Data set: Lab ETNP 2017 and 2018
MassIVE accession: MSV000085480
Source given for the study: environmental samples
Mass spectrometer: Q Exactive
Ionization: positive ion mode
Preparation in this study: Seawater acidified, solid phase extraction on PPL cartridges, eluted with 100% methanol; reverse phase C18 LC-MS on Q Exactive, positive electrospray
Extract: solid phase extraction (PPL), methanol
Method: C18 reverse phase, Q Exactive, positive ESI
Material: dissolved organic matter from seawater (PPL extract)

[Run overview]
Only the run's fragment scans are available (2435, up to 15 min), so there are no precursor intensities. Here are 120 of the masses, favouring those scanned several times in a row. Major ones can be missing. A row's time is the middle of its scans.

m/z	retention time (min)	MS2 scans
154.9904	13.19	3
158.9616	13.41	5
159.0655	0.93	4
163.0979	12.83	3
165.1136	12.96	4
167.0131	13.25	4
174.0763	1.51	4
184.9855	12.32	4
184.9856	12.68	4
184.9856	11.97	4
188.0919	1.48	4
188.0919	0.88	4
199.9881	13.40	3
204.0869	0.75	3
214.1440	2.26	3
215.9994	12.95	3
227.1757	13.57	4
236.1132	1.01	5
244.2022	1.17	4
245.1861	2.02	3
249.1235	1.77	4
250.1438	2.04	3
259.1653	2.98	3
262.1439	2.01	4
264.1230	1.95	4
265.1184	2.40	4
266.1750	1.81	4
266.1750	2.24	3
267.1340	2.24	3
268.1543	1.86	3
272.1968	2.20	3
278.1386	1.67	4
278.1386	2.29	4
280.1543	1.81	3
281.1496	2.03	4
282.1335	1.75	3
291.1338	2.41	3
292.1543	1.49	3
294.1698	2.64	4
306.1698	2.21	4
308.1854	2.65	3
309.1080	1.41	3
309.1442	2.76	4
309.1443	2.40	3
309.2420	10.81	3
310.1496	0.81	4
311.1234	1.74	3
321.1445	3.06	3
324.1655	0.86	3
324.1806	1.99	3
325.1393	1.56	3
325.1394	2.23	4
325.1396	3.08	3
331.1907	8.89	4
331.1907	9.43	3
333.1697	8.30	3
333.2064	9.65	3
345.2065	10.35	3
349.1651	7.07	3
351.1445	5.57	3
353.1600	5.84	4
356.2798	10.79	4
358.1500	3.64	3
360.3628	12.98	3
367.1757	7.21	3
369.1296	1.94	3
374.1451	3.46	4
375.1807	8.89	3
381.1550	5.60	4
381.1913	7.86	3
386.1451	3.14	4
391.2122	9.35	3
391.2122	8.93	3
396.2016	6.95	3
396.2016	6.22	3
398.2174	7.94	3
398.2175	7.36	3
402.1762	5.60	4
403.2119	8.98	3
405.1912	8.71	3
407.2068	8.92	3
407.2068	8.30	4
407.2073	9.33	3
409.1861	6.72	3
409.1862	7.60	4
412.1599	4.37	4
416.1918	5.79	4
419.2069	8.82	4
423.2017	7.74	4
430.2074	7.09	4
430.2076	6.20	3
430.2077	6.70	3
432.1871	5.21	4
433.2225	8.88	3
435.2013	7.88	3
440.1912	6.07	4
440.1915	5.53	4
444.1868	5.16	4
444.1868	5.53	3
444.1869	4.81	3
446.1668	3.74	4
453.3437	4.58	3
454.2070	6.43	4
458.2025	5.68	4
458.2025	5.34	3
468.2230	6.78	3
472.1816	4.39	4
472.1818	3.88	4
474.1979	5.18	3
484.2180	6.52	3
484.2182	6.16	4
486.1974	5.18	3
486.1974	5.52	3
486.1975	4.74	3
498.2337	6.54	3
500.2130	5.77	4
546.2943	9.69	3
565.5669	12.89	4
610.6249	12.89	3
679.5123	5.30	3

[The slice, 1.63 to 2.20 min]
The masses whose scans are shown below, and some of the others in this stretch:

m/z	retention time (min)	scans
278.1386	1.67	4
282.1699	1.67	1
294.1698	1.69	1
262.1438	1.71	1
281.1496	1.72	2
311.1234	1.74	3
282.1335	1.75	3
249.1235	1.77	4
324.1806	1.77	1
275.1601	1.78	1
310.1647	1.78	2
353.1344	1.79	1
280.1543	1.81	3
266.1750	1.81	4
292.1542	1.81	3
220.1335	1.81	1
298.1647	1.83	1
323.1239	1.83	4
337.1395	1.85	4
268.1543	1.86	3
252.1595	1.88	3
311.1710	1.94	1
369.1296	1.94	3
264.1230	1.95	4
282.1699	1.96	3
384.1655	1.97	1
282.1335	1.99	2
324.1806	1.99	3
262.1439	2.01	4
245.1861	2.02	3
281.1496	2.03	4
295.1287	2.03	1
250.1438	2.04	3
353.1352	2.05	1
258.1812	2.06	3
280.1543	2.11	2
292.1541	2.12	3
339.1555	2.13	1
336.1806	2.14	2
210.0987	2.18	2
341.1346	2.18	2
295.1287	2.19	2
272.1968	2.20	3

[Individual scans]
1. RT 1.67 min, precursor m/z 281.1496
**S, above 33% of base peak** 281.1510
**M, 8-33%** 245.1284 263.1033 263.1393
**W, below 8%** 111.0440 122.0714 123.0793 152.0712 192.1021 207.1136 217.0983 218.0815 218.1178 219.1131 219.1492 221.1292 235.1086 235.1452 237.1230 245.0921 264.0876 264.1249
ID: The ion is C14H21N2O4+.
Assigned peaks: 281.1510 C14H21N2O4+ precursor; 263.1393 C14H19N2O3+ (loss of H2O); 245.1284 C14H17N2O2+ (loss of 2 H2O); 235.1452 C13H19N2O2+ (loss of CH2O2); 235.1086 C12H15N2O3+ (loss of C2H6O); 219.1131 C12H15N2O2+ (loss of C2H6O2); 217.0983 C12H13N2O2+; 207.1136 C11H15N2O2+ (loss of C3H6O2)

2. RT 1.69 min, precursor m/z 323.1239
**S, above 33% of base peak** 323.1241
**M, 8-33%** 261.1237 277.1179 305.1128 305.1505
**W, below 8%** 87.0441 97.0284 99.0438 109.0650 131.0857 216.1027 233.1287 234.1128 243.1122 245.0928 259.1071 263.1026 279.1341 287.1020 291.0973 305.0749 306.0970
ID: The ion is C15H19N2O6+.
Assigned peaks: 323.1241 C15H19N2O6+ precursor; 306.0970 C15H16NO6+ (loss of NH3); 305.1128 C15H17N2O5+ (loss of H2O); 291.0973 C14H15N2O5+ (loss of CH4O); 287.1020 C15H15N2O4+ (loss of 2 H2O); 279.1341 C14H19N2O4+ (loss of CO2); 277.1179 C14H17N2O4+ (loss of CH2O2); 263.1026 C13H15N2O4+ (loss of C2H4O2); 261.1237 C14H17N2O3+ (loss of CH2O3); 259.1071 C14H15N2O3+ (loss of CH2O2 + H2O); 245.0928 C13H13N2O3+ (loss of C2H6O3); 243.1122 C14H15N2O2+ (loss of CH4O4); 234.1128 C13H16NO3+ (loss of C2H3NO3); 233.1287 C13H17N2O2+ (loss of C2H2O4); 216.1027 C13H14NO2+ (loss of C2H5NO4); 131.0857 C10H11+ (loss of C5H8N2O6); 109.0650 C7H9O+; 99.0438 C5H7O2+; 97.0284 C5H5O2+; 87.0441 C4H7O2+

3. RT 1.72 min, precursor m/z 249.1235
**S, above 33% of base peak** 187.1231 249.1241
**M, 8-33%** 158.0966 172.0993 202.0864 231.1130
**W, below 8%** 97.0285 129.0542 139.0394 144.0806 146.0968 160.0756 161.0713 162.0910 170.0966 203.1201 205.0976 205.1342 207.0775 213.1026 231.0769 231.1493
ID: The ion is C13H17N2O3+.
Assigned peaks: 249.1241 C13H17N2O3+ precursor; 231.1130 C13H15N2O2+ (loss of H2O); 213.1026 C13H13N2O+ (loss of 2 H2O); 205.1342 C12H17N2O+ (loss of CO2); 202.0864 C12H12NO2+ (loss of CH5NO); 187.1231 C12H15N2+ (loss of CH2O3); 172.0993 C11H12N2+•; 161.0713 C9H9N2O+ (loss of C4H8O2); 160.0756 C10H10NO+ (loss of C3H7NO2); 158.0966 C11H12N+ (loss of C2H5NO3); 144.0806 C10H10N+ (loss of C3H7NO3); 97.0285 C5H5O2+ (loss of C8H12N2O)

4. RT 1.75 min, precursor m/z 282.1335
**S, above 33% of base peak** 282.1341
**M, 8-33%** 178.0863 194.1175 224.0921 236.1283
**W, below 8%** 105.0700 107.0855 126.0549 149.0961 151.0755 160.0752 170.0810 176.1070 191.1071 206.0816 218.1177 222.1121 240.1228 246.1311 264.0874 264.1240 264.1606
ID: C14H20NO5+; most likely C14H19NO5 as [M+H]+. No structure assigned.
Ranked candidates for C14H19NO5 [M+H]+: CC(=O)C=CC=C(C)C1CNC(C(=O)O)C1CC(=O)O (in silico) (22%); something else (78%)
Assigned peaks: 282.1341 C14H20NO5+ precursor; 264.1240 C14H18NO4+ (loss of H2O); 240.1228 C12H18NO4+ (loss of C2H2O); 236.1283 C13H18NO3+ (loss of CH2O2); 224.0921 C11H14NO4+ (loss of C3H6O); 222.1121 C12H16NO3+ (loss of C2H4O2); 218.1177 C13H16NO2+ (loss of CH2O2 + H2O); 206.0816 C11H12NO3+ (loss of C3H8O2); 194.1175 C11H16NO2+ (loss of C3H4O3); 191.1071 C12H15O2+ (loss of C2H5NO3); 178.0863 C10H12NO2+ (loss of C4H8O3); 176.1070 C11H14NO+ (loss of C3H6O4); 170.0810 C8H12NO3+ (loss of C6H8O2); 160.0752 C10H10NO+ (loss of C4H10O4); 151.0755 C9H11O2+ (loss of C5H9NO3); 149.0961 C10H13O+ (loss of C4H7NO4); 126.0549 C6H8NO2+ (loss of C8H12O3); 107.0855 C8H11+ (loss of C6H9NO5); 105.0700 C8H9+ (loss of C6H11NO5)

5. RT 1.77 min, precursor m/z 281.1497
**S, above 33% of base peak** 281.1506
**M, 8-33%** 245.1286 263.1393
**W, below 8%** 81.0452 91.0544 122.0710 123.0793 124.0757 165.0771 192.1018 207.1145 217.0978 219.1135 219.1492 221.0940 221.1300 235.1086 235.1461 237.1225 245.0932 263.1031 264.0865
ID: The ion is C14H21N2O4+.
Assigned peaks: 281.1506 C14H21N2O4+ precursor; 263.1393 C14H19N2O3+ (loss of H2O); 245.1286 C14H17N2O2+ (loss of 2 H2O); 237.1225 C12H17N2O3+ (loss of C2H4O); 235.1086 C12H15N2O3+ (loss of C2H6O); 219.1492 C13H19N2O+ (loss of CH2O3); 219.1135 C12H15N2O2+ (loss of C2H6O2); 217.0978 C12H13N2O2+

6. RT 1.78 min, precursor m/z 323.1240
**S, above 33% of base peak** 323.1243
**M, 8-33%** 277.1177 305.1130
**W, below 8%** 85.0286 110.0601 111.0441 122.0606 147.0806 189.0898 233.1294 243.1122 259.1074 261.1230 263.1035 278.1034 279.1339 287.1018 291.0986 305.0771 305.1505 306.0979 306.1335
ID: The ion is C15H19N2O6+.
Assigned peaks: 323.1243 C15H19N2O6+ precursor; 306.0979 C15H16NO6+ (loss of NH3); 305.1130 C15H17N2O5+ (loss of H2O); 291.0986 C14H15N2O5+ (loss of CH4O); 287.1018 C15H15N2O4+ (loss of 2 H2O); 279.1339 C14H19N2O4+ (loss of CO2); 278.1034 C14H16NO5+ (loss of CH3NO); 277.1177 C14H17N2O4+ (loss of CH2O2); 263.1035 C13H15N2O4+ (loss of C2H4O2); 261.1230 C14H17N2O3+ (loss of CH2O3); 259.1074 C14H15N2O3+ (loss of CH2O2 + H2O); 243.1122 C14H15N2O2+ (loss of CH4O4); 233.1294 C13H17N2O2+ (loss of C2H2O4); 147.0806 C10H11O+ (loss of C5H8N2O5); 122.0606 C7H8NO+; 111.0441 C6H7O2+; 110.0601 C6H8NO+; 85.0286 C4H5O2+

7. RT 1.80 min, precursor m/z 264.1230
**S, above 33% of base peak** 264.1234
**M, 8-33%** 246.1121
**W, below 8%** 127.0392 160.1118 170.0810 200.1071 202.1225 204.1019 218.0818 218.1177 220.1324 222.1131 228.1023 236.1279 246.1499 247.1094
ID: The ion is C14H18NO4+.
Assigned peaks: 264.1234 C14H18NO4+ precursor; 246.1121 C14H16NO3+ (loss of H2O); 236.1279 C13H18NO3+ (loss of CO); 228.1023 C14H14NO2+ (loss of 2 H2O); 222.1131 C12H16NO3+ (loss of C2H2O); 220.1324 C13H18NO2+ (loss of CO2); 218.1177 C13H16NO2+ (loss of CH2O2); 218.0818 C12H12NO3+ (loss of C2H6O); 204.1019 C12H14NO2+ (loss of C2H4O2); 202.1225 C13H16NO+ (loss of CH2O3); 200.1071 C13H14NO+ (loss of CH2O2 + H2O); 170.0810 C8H12NO3+ (loss of C6H6O); 160.1118 C11H14N+ (loss of C3H4O4); 127.0392 C6H7O3+ (loss of C8H11NO)

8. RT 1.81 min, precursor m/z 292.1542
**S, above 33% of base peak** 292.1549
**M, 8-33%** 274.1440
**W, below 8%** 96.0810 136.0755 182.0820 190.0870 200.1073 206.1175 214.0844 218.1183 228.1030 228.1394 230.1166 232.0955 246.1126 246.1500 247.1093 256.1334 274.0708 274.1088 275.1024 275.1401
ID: The ion is C16H22NO4+.
Assigned peaks: 292.1549 C16H22NO4+ precursor; 274.1440 C16H20NO3+ (loss of H2O); 256.1334 C16H18NO2+ (loss of 2 H2O); 246.1500 C15H20NO2+ (loss of CH2O2); 246.1126 C14H16NO3+ (loss of C2H6O); 230.1166 C14H16NO2+ (loss of C2H6O2); 228.1394 C15H18NO+ (loss of CH2O2 + H2O); 228.1030 C14H14NO2+; 218.1183 C13H16NO2+ (loss of C3H6O2); 206.1175 C12H16NO2+ (loss of C4H6O2); 200.1073 C13H14NO+ (loss of C3H8O3); 190.0870 C11H12NO2+ (loss of C5H10O2); 182.0820 C9H12NO3+ (loss of C7H10O); 136.0755 C8H10NO+ (loss of C8H12O3); 96.0810 C6H10N+ (loss of C10H12O4)

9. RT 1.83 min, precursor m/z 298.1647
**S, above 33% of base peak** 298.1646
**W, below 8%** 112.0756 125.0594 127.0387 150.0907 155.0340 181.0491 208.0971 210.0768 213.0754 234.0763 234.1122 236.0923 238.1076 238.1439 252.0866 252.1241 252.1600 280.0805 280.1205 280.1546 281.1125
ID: Ion formula probably C15H24NO5+.
Assigned peaks: 298.1646 C15H24NO5+ precursor; 280.1546 C15H22NO4+ (loss of H2O); 252.1600 C14H22NO3+ (loss of CH2O2); 252.1241 C13H18NO4+ (loss of C2H6O); 238.1439 C13H20NO3+ (loss of C2H4O2); 238.1076 C12H16NO4+ (loss of C3H8O); 236.0923 C12H14NO4+; 234.1122 C13H16NO3+; 213.0754 C10H13O5+ (loss of C5H11N); 210.0768 C10H12NO4+ (loss of C5H12O); 208.0971 C11H14NO3+ (loss of C4H10O2); 181.0491 C9H9O4+ (loss of C6H15NO); 155.0340 C7H7O4+ (loss of C8H17NO); 150.0907 C9H12NO+ (loss of C6H12O4); 127.0387 C6H7O3+ (loss of C9H17NO2); 125.0594 C7H9O2+ (loss of C8H15NO3); 112.0756 C6H10NO+ (loss of C9H14O4)

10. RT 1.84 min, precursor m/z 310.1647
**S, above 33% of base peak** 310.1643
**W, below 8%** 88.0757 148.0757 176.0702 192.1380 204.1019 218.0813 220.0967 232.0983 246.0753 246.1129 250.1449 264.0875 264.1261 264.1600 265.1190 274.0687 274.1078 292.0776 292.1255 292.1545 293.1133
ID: Likely metal adduct ion.

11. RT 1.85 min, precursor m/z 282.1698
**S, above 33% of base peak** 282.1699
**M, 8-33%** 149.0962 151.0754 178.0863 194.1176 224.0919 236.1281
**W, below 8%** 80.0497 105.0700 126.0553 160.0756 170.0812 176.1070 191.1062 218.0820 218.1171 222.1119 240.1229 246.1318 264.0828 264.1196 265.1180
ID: The ion is C15H24NO4+.
Assigned peaks: 282.1699 C15H24NO4+ precursor; 240.1229 C12H18NO4+ (loss of C3H6); 236.1281 C13H18NO3+ (loss of C2H6O); 224.0919 C11H14NO4+ (loss of C4H10); 222.1119 C12H16NO3+ (loss of C3H8O); 218.1171 C13H16NO2+; 194.1176 C11H16NO2+ (loss of C4H8O2); 191.1062 C12H15O2+ (loss of C3H9NO2); 178.0863 C10H12NO2+ (loss of C5H12O2); 176.1070 C11H14NO+ (loss of C4H10O3); 170.0812 C8H12NO3+ (loss of C7H12O); 151.0754 C9H11O2+ (loss of C6H13NO2); 149.0962 C10H13O+ (loss of C5H11NO3); 126.0553 C6H8NO2+ (loss of C9H16O2); 105.0700 C8H9+ (loss of C7H15NO4); 80.0497 C5H6N+

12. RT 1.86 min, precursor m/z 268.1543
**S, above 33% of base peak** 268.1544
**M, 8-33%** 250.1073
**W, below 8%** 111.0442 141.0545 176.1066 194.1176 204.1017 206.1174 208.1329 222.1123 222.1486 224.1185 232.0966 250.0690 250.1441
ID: Ion formula probably C14H22NO4+.

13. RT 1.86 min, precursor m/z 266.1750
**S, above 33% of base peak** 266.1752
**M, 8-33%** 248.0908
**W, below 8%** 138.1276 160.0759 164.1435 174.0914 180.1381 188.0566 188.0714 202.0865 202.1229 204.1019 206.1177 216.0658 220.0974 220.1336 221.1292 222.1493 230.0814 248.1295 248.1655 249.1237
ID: The ion is C15H24NO3+. This scan alone may not settle the call.

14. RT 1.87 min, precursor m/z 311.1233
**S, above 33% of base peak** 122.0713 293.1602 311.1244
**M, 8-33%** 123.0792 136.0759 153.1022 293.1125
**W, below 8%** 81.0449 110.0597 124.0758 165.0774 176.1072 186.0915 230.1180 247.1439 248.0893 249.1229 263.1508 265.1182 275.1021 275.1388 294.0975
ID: C14H19N2O6+; most likely C14H18N2O6 as [M+H]+. No structure assigned.

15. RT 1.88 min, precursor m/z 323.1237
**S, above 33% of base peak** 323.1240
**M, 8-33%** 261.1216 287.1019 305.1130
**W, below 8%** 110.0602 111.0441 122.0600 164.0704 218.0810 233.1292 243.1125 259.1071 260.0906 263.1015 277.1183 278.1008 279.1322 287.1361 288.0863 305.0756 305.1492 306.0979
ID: The ion is C15H19N2O6+.
Assigned peaks: 323.1240 C15H19N2O6+ precursor; 306.0979 C15H16NO6+ (loss of NH3); 305.1130 C15H17N2O5+ (loss of H2O); 288.0863 C15H14NO5+ (loss of H2O + NH3); 287.1019 C15H15N2O4+ (loss of 2 H2O); 277.1183 C14H17N2O4+ (loss of CH2O2); 263.1015 C13H15N2O4+ (loss of C2H4O2); 260.0906 C14H14NO4+ (loss of CH5NO2); 259.1071 C14H15N2O3+ (loss of CH2O2 + H2O); 243.1125 C14H15N2O2+ (loss of CH4O4); 233.1292 C13H17N2O2+ (loss of C2H2O4); 218.0810 C12H12NO3+ (loss of C3H7NO3); 164.0704 C9H10NO2+ (loss of C6H9NO4); 122.0600 C7H8NO+; 111.0441 C6H7O2+; 110.0602 C6H8NO+

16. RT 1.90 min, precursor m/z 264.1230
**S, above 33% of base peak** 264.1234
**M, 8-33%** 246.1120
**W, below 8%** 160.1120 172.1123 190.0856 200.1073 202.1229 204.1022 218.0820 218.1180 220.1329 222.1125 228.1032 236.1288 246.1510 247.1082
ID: The ion is C14H18NO4+.
Assigned peaks: 264.1234 C14H18NO4+ precursor; 246.1120 C14H16NO3+ (loss of H2O); 236.1288 C13H18NO3+ (loss of CO); 222.1125 C12H16NO3+ (loss of C2H2O); 220.1329 C13H18NO2+ (loss of CO2); 218.1180 C13H16NO2+ (loss of CH2O2); 218.0820 C12H12NO3+ (loss of C2H6O); 204.1022 C12H14NO2+ (loss of C2H4O2); 202.1229 C13H16NO+ (loss of CH2O3); 200.1073 C13H14NO+ (loss of CH2O2 + H2O); 190.0856 C11H12NO2+ (loss of C3H6O2); 172.1123 C12H14N+ (loss of C2H4O4); 160.1120 C11H14N+ (loss of C3H4O4)

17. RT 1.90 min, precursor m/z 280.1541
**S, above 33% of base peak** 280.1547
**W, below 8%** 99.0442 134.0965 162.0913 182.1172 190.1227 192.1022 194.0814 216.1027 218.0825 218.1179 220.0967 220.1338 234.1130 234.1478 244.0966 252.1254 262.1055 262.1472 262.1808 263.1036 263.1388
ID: The ion is C15H22NO4+.
Assigned peaks: 280.1547 C15H22NO4+ precursor; 234.1478 C14H20NO2+ (loss of CH2O2); 234.1130 C13H16NO3+ (loss of C2H6O); 220.1338 C13H18NO2+ (loss of C2H4O2); 220.0967 C12H14NO3+ (loss of C3H8O); 218.1179 C13H16NO2+ (loss of C2H6O2); 216.1027 C13H14NO2+; 194.0814 C10H12NO3+ (loss of C5H10O); 192.1022 C11H14NO2+ (loss of C4H8O2); 190.1227 C12H16NO+ (loss of C3H6O3); 182.1172 C10H16NO2+ (loss of C5H6O2); 162.0913 C10H12NO+ (loss of C5H10O3); 134.0965 C9H12N+ (loss of C6H10O4); 99.0442 C5H7O2+ (loss of C10H15NO2)

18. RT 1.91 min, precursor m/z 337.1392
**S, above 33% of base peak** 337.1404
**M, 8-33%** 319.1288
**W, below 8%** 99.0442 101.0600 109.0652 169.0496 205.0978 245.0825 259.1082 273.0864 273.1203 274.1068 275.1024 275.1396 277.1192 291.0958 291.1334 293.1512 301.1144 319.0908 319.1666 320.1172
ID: C16H21N2O6+; most likely C16H20N2O6 as [M+H]+. No structure assigned.
Assigned peaks: 337.1404 C16H21N2O6+ precursor; 319.1288 C16H19N2O5+ (loss of H2O); 291.1334 C15H19N2O4+ (loss of CH2O2); 277.1192 C14H17N2O4+ (loss of C2H4O2); 275.1396 C15H19N2O3+ (loss of CH2O3); 275.1024 C14H15N2O4+ (loss of C2H6O2); 274.1068 C15H16NO4+ (loss of CH5NO2); 273.1203 C12H19NO6+•; 273.0864 C14H13N2O4+; 259.1082 C14H15N2O3+ (loss of C2H6O3); 205.0978 C11H13N2O2+ (loss of C5H8O4); 169.0496 C8H9O4+ (loss of C8H12N2O2); 109.0652 C7H9O+; 101.0600 C5H9O2+; 99.0442 C5H7O2+

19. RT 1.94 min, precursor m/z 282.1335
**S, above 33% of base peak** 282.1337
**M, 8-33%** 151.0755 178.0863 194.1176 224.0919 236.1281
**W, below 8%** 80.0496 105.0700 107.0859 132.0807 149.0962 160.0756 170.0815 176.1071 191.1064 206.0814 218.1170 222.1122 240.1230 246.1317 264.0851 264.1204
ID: C14H20NO5+; most likely C14H19NO5 as [M+H]+. No structure assigned.
Ranked candidates for C14H19NO5 [M+H]+: CC(=O)C=CC=C(C)C1CNC(C(=O)O)C1CC(=O)O (in silico) (22%); something else (78%)
Assigned peaks: 282.1337 C14H20NO5+ precursor; 240.1230 C12H18NO4+ (loss of C2H2O); 236.1281 C13H18NO3+ (loss of CH2O2); 224.0919 C11H14NO4+ (loss of C3H6O); 222.1122 C12H16NO3+ (loss of C2H4O2); 218.1170 C13H16NO2+ (loss of CH2O2 + H2O); 206.0814 C11H12NO3+ (loss of C3H8O2); 194.1176 C11H16NO2+ (loss of C3H4O3); 191.1064 C12H15O2+ (loss of C2H5NO3); 178.0863 C10H12NO2+ (loss of C4H8O3); 176.1071 C11H14NO+ (loss of C3H6O4); 170.0815 C8H12NO3+ (loss of C6H8O2); 160.0756 C10H10NO+ (loss of C4H10O4); 151.0755 C9H11O2+ (loss of C5H9NO3); 149.0962 C10H13O+ (loss of C4H7NO4); 132.0807 C9H10N+ (loss of C5H10O5); 107.0859 C8H11+ (loss of C6H9NO5); 105.0700 C8H9+ (loss of C6H11NO5); 80.0496 C5H6N+

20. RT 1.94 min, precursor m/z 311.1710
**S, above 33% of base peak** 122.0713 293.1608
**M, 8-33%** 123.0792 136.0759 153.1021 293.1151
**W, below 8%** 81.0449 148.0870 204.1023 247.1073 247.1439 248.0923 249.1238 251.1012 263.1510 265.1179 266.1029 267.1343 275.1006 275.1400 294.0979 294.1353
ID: Candidate ion formulas, none certain: C14H23N4O4+, score 0.76. If right, neutral C14H22N4O4, [M+H]+. Assuming C14H23N4O4+: peaks explained: 293.1608 C14H21N4O3+, 265.1179 C13H17N2O4+, 263.1510 C13H19N4O2+, 153.1021 C8H13N2O+, 136.0759 C8H10NO+, 122.0713 C6H8N3+. Losses from the precursor: H2O to 293.1608.

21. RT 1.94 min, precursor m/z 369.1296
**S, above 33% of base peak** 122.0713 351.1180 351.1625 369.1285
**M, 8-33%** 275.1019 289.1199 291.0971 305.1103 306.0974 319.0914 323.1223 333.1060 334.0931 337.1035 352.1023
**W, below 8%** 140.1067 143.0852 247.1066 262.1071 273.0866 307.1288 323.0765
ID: C16H21N2O8+; most likely C16H20N2O8 as [M+H]+. No structure assigned.
Assigned peaks: 369.1285 C16H21N2O8+ precursor; 352.1023 C16H18NO8+ (loss of NH3); 351.1180 C16H19N2O7+ (loss of H2O); 337.1035 C15H17N2O7+ (loss of CH4O); 334.0931 C16H16NO7+ (loss of H2O + NH3); 323.1223 C15H19N2O6+ (loss of CH2O2); 323.0765 C15H15O8+ (loss of CH6N2); 319.0914 C15H15N2O6+; 307.1288 C15H19N2O5+ (loss of CH2O3); 306.0974 C15H16NO6+ (loss of CH5NO2); 305.1103 C12H19NO8+•; 291.0971 C14H15N2O5+ (loss of C2H6O3); 275.1019 C14H15N2O4+ (loss of C2H6O4); 273.0866 C14H13N2O4+; 262.1071 C14H16NO4+ (loss of C2H5NO4); 247.1066 C13H15N2O3+ (loss of C3H6O5); 143.0852 C11H11+; 140.1067 C8H14NO+

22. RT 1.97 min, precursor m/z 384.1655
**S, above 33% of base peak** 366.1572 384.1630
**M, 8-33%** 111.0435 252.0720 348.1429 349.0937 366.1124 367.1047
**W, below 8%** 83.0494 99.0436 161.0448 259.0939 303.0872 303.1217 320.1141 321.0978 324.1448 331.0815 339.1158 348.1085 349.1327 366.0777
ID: Losses from the precursor: 2 H2O to 348.1429. Low-mass fragments fit 83.0494 C5H7O+.

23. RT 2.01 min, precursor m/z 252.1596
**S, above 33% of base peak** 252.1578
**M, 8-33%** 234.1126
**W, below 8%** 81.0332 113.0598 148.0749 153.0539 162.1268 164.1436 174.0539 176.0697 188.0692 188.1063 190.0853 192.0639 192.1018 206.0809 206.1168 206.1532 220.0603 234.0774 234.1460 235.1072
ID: Low-mass fragments fit 164.1436 C11H18N+, 113.0598 C6H9O2+.

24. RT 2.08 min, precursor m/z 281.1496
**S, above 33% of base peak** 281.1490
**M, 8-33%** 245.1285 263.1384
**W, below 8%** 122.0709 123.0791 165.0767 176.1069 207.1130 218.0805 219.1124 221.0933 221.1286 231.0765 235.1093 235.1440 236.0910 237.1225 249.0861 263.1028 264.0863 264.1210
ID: The ion is C14H21N2O4+.
Ranked candidates for C14H20N2O4 [M+H]+: NCCCC(NC(Cc1ccccc1)C(=O)O)C(=O)O (16%); 2,5-bis(propylamino)terephthalic acid, CCCNc1cc(C(=O)O)c(NCCC)cc1C(=O)O (9%); something else (75%)
Assigned peaks: 281.1490 C14H21N2O4+ precursor; 263.1384 C14H19N2O3+ (loss of H2O); 245.1285 C14H17N2O2+ (loss of 2 H2O); 219.1124 C12H15N2O2+ (loss of C2H6O2)

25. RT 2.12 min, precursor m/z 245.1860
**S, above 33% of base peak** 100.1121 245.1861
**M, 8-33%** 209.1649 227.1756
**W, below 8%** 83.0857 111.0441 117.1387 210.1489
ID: C12H25N2O3+; most likely C12H24N2O3 as [M+H]+. No structure assigned.
Ranked candidates for C12H24N2O3 [M+H]+: 6-(6-aminohexylamino)-6-oxohexanoic acid, NCCCCCCNC(=O)CCCCC(=O)O (in silico) (22%); something else (78%)
Assigned peaks: 245.1861 C12H25N2O3+ precursor; 227.1756 C12H23N2O2+ (loss of H2O); 210.1489 C12H20NO2+ (loss of H2O + NH3); 209.1649 C12H21N2O+ (loss of 2 H2O); 117.1387 C6H17N2+ (loss of C6H8O3); 100.1121 C6H14N+ (loss of C6H11NO3); 83.0857 C6H11+ (loss of C6H14N2O3)

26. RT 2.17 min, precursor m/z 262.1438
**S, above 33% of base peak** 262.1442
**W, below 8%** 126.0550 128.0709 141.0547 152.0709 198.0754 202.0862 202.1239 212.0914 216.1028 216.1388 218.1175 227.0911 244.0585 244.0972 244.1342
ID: The ion is C15H20NO3+.
Assigned peaks: 262.1442 C15H20NO3+ precursor; 244.1342 C15H18NO2+ (loss of H2O); 218.1175 C13H16NO2+ (loss of C2H4O); 216.1388 C14H18NO+ (loss of CH2O2); 216.1028 C13H14NO2+ (loss of C2H6O); 202.0862 C12H12NO2+ (loss of C3H8O); 152.0709 C8H10NO2+ (loss of C7H10O); 141.0547 C7H9O3+ (loss of C8H11N); 128.0709 C6H10NO2+ (loss of C9H10O); 126.0550 C6H8NO2+ (loss of C9H12O)

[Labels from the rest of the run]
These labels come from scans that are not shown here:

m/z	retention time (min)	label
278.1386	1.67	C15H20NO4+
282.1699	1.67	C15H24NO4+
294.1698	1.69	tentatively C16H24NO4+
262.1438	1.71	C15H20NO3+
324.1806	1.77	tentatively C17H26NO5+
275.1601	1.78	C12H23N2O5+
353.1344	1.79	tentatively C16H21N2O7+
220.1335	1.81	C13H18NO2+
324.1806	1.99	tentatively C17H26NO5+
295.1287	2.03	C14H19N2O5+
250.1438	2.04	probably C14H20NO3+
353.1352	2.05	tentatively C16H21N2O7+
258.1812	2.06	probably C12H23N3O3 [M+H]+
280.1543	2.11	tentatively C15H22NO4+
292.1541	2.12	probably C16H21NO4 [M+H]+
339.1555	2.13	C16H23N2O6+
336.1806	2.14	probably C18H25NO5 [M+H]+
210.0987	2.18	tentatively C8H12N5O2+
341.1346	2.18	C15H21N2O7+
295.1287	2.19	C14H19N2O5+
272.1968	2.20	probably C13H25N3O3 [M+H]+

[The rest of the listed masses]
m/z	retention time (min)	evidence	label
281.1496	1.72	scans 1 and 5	C14H21N2O4+
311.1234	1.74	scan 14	probably C14H18N2O6 [M+H]+
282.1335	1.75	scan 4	probably C14H19NO5 [M+H]+
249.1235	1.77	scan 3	C13H17N2O3+
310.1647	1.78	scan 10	probably a metal adduct ion
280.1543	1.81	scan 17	C15H22NO4+
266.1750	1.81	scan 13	probably C15H24NO3+
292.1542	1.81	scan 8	C16H22NO4+
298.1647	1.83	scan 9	tentatively C15H24NO5+
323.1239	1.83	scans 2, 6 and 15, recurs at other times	C15H19N2O6+ (perhaps background, or a peak's tail)
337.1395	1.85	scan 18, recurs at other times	probably C16H20N2O6 [M+H]+ (perhaps background, or a peak's tail)
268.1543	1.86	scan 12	tentatively C14H22NO4+
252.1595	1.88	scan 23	unknown
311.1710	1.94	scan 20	unknown
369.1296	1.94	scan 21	probably C16H20N2O8 [M+H]+
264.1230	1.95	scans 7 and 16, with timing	probably [M+H-H2O]+ of the molecule that gives 282.1335 (C14H19NO5)
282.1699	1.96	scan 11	C15H24NO4+
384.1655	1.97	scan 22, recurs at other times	unknown (perhaps background, or a peak's tail)
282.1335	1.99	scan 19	probably C14H19NO5 [M+H]+
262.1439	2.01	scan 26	C15H20NO3+
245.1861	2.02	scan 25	probably C12H24N2O3 [M+H]+
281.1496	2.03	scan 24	C14H21N2O4+

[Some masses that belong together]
- At 1.99 min, 2 masses probably come from one molecule, C14H19NO5: 282.1335 [M+H]+ and 264.1230 [M+H-H2O]+.